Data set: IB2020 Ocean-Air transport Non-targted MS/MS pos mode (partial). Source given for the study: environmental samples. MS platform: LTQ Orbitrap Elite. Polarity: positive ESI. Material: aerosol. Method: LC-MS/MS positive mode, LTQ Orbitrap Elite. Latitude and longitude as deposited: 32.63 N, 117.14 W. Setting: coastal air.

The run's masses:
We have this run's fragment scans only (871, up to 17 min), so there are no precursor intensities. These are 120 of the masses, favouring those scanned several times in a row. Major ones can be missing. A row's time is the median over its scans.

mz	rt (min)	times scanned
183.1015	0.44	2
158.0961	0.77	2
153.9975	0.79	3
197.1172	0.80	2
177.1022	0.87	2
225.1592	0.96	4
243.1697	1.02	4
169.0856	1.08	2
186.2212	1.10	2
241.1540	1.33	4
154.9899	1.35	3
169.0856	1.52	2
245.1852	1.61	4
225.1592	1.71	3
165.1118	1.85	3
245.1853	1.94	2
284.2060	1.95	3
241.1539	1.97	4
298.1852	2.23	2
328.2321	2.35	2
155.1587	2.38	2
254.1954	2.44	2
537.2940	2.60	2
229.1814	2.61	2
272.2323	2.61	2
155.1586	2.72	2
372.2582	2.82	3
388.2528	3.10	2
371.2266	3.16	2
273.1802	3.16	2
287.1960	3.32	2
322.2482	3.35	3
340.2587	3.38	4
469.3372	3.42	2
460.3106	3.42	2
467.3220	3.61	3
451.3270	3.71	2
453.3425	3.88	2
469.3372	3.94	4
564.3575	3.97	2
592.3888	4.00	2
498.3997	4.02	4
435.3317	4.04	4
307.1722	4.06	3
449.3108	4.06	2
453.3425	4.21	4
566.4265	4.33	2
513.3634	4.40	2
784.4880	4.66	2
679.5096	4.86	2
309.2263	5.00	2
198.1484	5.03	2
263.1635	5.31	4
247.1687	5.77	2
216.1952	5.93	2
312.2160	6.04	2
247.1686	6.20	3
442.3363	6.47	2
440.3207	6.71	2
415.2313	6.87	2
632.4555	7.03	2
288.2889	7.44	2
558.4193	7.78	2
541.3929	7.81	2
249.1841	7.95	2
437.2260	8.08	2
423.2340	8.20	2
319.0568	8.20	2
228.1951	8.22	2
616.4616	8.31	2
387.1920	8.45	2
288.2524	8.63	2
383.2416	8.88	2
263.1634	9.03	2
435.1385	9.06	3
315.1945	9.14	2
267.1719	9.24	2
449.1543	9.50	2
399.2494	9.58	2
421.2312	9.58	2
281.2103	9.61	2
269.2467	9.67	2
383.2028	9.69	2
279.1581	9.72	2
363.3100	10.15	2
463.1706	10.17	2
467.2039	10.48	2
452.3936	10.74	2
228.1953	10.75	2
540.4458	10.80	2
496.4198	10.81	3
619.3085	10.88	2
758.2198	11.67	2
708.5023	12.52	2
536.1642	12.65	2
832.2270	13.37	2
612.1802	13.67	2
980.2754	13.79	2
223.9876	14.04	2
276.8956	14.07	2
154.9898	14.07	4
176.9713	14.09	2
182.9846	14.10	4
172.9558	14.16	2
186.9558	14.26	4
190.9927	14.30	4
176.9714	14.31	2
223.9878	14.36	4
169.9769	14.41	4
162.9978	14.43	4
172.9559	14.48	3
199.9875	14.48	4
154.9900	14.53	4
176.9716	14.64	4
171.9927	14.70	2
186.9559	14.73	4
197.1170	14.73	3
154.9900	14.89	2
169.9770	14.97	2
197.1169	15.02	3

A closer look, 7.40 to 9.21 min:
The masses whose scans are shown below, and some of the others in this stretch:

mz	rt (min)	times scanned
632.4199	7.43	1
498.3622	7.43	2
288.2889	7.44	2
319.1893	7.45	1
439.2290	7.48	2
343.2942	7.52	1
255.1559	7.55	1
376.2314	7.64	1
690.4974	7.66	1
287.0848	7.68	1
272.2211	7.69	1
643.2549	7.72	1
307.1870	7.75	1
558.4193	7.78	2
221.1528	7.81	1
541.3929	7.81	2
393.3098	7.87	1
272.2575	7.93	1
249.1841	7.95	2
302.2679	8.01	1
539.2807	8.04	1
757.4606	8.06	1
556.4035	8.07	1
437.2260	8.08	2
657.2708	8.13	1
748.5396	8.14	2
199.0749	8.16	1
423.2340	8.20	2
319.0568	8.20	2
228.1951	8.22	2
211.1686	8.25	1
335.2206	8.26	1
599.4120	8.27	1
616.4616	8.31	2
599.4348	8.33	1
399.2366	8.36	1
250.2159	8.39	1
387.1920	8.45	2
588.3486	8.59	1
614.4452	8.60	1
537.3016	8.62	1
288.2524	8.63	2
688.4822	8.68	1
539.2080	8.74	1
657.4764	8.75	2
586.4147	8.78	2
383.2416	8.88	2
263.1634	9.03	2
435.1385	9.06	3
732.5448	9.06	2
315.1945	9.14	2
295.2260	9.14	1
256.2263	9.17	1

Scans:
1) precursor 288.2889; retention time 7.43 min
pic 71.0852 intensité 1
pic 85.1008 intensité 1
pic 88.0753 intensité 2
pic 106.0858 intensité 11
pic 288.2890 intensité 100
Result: The ion is C17H38NO2+.
Annotated peaks: 288.2890 = precursor | 85.1008 = C6H13+ | 71.0852 = C5H11+

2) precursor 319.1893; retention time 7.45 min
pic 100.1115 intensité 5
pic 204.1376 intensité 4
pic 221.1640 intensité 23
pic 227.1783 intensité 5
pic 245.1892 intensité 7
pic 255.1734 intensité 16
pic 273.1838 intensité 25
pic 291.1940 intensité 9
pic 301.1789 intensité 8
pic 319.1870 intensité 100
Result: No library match. Formula: undetermined. Neutral losses: H2O to 301.1789, CO to 291.1940, CH2O2 to 273.1838, CH2O2 + H2O to 255.1734. Small ions: 100.1115 C6H14N+.

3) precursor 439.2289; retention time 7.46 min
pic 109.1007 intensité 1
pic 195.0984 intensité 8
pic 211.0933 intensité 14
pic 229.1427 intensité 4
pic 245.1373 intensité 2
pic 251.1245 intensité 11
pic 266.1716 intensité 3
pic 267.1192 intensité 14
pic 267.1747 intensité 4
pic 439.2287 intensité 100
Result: Tentative composition C21H36NaO8+.
Annotated peaks: 439.2287 = precursor | 267.1192 = C12H20NaO5+ | 251.1245 = C12H20NaO4+ | 245.1373 = C12H21O5+ | 229.1427 = C12H21O4+ | 211.0933 = C9H16NaO4+ | 195.0984 = C9H16NaO3+ | 109.1007 = C8H13+

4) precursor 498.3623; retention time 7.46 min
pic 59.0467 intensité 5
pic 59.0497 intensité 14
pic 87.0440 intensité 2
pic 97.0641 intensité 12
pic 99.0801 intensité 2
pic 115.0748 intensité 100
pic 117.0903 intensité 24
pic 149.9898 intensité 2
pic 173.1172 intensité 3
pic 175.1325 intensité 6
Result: Ion C24H52NO9+, likely [M+NH4]+ of C24H48O9; structure open. Likely class: Organooxygen compounds.
Annotated peaks: 175.1325 = C9H19O3+ | 117.0903 = C6H13O2+ | 115.0748 = C6H11O2+ | 97.0641 = C6H9O+ | 59.0497 = C3H7O+

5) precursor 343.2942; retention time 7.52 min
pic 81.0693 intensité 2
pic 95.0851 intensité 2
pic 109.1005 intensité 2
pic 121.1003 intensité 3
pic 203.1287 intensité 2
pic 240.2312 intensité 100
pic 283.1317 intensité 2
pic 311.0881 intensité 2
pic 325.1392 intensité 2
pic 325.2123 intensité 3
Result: The ion is C19H39N2O3+.
Annotated peaks: 240.2312 = C15H30NO+

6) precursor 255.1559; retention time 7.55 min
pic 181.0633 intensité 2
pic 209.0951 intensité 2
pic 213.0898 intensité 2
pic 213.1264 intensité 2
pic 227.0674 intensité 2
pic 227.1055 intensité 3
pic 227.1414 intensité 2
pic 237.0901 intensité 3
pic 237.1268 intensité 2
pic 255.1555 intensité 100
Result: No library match. Formula: undetermined.

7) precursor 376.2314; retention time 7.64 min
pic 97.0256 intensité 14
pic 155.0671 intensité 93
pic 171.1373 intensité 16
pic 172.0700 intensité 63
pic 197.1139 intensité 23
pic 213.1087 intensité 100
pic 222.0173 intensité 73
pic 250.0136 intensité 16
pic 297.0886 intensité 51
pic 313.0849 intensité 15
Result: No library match. Formula: undetermined. Small ions: 171.1373 C10H19O2+.

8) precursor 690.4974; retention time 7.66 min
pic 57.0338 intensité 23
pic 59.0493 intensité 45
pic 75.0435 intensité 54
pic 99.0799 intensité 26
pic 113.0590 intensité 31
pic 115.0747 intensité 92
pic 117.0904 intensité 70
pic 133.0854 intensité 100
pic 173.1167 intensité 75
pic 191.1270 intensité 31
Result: Ion C33H72NO13+, likely [M+NH4]+ of C33H68O13; structure open.
Annotated peaks: 191.1270 = C9H19O4+ | 173.1167 = C9H17O3+ | 133.0854 = C6H13O3+ | 117.0904 = C6H13O2+ | 115.0747 = C6H11O2+ | 113.0590 = C6H9O2+ | 99.0799 = C6H11O+ | 75.0435 = C3H7O2+ | 59.0493 = C3H7O+ | 57.0338 = C3H5O+

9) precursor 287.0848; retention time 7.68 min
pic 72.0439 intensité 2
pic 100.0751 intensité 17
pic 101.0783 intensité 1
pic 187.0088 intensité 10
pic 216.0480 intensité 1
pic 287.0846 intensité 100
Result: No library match. Formula: undetermined. Small ions: 100.0751 C5H10NO+, 72.0439 C3H6NO+.

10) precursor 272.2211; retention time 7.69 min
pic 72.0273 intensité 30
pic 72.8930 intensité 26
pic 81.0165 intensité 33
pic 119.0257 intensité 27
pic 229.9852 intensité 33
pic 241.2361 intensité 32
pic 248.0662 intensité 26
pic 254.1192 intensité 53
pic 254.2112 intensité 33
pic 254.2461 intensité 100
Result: Tentative composition C15H30NO3+.

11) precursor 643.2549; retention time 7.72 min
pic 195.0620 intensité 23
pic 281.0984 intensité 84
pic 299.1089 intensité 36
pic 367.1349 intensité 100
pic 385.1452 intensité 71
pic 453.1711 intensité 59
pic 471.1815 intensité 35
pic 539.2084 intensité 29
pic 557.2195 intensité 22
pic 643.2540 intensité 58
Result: Likely CC(O)CC(=O)OC(C)CC(=O)OC(C)CC(=O)OC(C)CC(=O)OC(C)CC(=O)OC(C)CC(=O)OC(C)CC(=O)O (C28H44O15, [M+Na]+).
Annotated peaks: 643.2540 = precursor | 471.1815 = C20H32NaO11+ | 453.1711 = C20H30NaO10+ | 385.1452 = C16H26NaO9+ | 367.1349 = C16H24NaO8+ | 299.1089 = C12H20NaO7+ | 281.0984 = C12H18NaO6+ | 195.0620 = C8H12NaO4+
Ranked candidates for C28H44O15 [M+Na]+: CC(O)CC(=O)OC(C)CC(=O)OC(C)CC(=O)OC(C)CC(=O)OC(C)CC(=O)OC(C)CC(=O)OC(C)CC(=O)O, p=79% | something else, p=21%

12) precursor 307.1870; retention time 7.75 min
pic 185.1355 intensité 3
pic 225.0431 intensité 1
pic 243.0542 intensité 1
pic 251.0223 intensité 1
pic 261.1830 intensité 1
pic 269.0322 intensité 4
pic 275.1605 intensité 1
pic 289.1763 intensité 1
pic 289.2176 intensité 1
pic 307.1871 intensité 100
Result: Tentative composition C16H28NaO4+. Another ion of the same compound would help confirm this.

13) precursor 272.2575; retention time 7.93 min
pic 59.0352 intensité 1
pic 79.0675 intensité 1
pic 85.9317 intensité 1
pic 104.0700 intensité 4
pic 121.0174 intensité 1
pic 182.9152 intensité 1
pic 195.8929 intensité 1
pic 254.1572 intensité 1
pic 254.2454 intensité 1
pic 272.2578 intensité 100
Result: Ion C16H34NO2+, likely [M+H]+ of C16H33NO2; structure open.

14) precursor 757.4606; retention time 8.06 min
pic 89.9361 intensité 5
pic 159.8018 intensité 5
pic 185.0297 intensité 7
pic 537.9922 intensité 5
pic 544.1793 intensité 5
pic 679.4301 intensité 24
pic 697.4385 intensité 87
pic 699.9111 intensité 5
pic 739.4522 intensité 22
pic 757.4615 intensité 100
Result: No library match. Formula candidates: C42H65N2O10+, score 0.52. The first would be C42H64N2O10 as [M+H]+. Under C42H65N2O10+: peaks explained: 739.4522 C42H63N2O9+, 697.4385 C40H61N2O8+, 679.4301 C40H59N2O7+. Neutral losses: C2H4O2 to 697.4385.

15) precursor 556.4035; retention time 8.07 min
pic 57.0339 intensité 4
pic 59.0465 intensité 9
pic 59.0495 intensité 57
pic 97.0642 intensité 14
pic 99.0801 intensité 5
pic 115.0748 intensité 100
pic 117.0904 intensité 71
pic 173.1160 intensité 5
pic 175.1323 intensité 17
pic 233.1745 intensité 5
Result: Ion C27H58NO10+, likely [M+NH4]+ of C27H54O10; structure open.
Annotated peaks: 233.1745 = C12H25O4+ | 175.1323 = C9H19O3+ | 173.1160 = C9H17O3+ | 117.0904 = C6H13O2+ | 115.0748 = C6H11O2+ | 99.0801 = C6H11O+ | 97.0642 = C6H9O+ | 59.0495 = C3H7O+

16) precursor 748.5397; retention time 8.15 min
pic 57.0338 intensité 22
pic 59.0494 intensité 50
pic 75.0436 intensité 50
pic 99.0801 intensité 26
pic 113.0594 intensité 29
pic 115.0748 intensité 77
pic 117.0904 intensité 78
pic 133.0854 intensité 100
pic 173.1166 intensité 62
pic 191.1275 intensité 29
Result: Ion C36H78NO14+, likely [M+NH4]+ of C36H74O14; structure open.
Annotated peaks: 191.1275 = C9H19O4+ | 173.1166 = C9H17O3+ | 133.0854 = C6H13O3+ | 117.0904 = C6H13O2+ | 115.0748 = C6H11O2+ | 113.0594 = C6H9O2+ | 99.0801 = C6H11O+ | 75.0436 = C3H7O2+ | 59.0494 = C3H7O+ | 57.0338 = C3H5O+
Ranked candidates for C36H74O14 [M+NH4]+: CC(O)COC(C)COC(C)COC(C)COC(C)COC(C)COC(C)COC(C)COC(C)COC(C)COC(C)COCC(O)CO (in silico), p=4% | OCCCOCCCOCCCOCCCOCC(COCCCOCCCOCCCOCCCO)OCCCOCCCOCCCO, p=3% | CC(O)COC(C)COC(C)COC(C)COC(C)COC(C)COC(C)COC(C)COC(C)COC(C)COC(C)COC(CO)CO (in silico), p=3% | something else, p=90%

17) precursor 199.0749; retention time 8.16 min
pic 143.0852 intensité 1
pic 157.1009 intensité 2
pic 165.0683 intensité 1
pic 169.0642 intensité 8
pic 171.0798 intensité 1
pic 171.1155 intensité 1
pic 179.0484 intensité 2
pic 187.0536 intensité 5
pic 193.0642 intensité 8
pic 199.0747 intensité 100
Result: The ion is C13H11O2+. Possibly formed in the source.

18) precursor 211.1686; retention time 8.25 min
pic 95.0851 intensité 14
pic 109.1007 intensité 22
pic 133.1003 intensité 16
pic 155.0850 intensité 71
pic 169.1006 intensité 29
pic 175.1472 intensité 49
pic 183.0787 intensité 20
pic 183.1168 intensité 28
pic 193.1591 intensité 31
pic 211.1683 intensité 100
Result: The ion is C13H23O2+.

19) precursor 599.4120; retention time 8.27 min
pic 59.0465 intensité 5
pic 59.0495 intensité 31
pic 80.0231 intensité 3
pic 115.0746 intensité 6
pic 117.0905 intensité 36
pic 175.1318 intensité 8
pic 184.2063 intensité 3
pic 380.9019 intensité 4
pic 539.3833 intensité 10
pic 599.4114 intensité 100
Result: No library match. Formula candidates: C31H60NaO9+, score 0.10. Small ions: 117.0905 C6H13O2+, 115.0746 C6H11O2+, 59.0495 C3H7O+.

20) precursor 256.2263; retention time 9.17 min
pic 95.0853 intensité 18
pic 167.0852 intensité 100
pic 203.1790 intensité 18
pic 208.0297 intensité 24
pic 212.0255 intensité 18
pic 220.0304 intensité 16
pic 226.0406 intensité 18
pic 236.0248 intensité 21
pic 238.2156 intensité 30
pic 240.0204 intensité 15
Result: The ion is C15H30NO2+.

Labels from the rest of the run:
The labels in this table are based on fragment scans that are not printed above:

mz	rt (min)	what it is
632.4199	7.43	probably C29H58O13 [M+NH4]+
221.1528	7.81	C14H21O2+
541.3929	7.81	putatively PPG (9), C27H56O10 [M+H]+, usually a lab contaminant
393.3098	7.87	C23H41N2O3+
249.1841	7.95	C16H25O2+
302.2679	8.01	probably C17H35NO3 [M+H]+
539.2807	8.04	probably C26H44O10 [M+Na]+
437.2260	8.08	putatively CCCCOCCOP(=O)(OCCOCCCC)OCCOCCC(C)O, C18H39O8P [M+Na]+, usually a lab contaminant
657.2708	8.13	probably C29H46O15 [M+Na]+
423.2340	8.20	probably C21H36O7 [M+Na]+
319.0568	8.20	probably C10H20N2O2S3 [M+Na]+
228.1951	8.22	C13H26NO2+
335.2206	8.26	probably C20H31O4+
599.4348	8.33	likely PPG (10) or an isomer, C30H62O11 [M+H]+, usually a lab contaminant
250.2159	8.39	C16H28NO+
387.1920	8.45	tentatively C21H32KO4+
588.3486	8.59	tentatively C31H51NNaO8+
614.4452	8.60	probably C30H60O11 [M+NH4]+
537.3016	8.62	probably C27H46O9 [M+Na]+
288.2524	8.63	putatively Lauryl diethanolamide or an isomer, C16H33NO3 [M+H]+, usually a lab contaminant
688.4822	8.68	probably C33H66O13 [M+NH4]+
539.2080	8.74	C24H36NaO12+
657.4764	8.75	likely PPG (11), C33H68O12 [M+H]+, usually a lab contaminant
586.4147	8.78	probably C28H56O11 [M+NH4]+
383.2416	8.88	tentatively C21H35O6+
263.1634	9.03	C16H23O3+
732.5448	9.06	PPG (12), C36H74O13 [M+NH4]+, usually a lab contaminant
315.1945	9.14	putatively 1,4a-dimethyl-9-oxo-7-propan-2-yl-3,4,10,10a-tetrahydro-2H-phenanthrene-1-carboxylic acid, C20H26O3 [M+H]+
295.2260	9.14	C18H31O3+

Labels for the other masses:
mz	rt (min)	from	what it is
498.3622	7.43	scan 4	probably C24H48O9 [M+NH4]+
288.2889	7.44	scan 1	C17H38NO2+
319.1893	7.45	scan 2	unknown
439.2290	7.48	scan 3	tentatively C21H36NaO8+
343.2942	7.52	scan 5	C19H39N2O3+
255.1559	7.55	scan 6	unknown
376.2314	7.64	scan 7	unknown
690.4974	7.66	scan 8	probably C33H68O13 [M+NH4]+
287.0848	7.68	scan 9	unknown
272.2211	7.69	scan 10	tentatively C15H30NO3+
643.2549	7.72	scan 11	likely CC(O)CC(=O)OC(C)CC(=O)OC(C)CC(=O)OC(C)CC(=O)OC(C)CC(=O)OC(C)CC(=O)OC(C)CC(=O)O, C28H44O15 [M+Na]+, usually a lab contaminant
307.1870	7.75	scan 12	tentatively C16H28NaO4+
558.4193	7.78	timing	probably [M+NH4]+ of the molecule that gives 541.3929 (putatively PPG (9)), usually a lab contaminant
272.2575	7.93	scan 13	probably C16H33NO2 [M+H]+
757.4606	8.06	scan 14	unknown
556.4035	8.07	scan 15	probably C27H54O10 [M+NH4]+
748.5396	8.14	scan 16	probably C36H74O14 [M+NH4]+
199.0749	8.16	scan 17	probably C13H11O2+
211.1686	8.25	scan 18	probably C13H23O2+
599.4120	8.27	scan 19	unknown
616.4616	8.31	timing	probably [M+NH4]+ of the molecule that gives 599.4348 (likely PPG (10) or an isomer), usually a lab contaminant
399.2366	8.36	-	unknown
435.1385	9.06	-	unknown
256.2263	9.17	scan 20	probably C15H30NO2+

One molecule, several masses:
- At 7.81 min, 2 masses probably come from one molecule, putatively PPG (9) (C27H56O10), usually a lab contaminant: 541.3929 [M+H]+ and 558.4193 [M+NH4]+.
- At 8.33 min, 2 masses probably come from one molecule, likely PPG (10) or an isomer (C30H62O11), usually a lab contaminant: 599.4348 [M+H]+ and 616.4616 [M+NH4]+.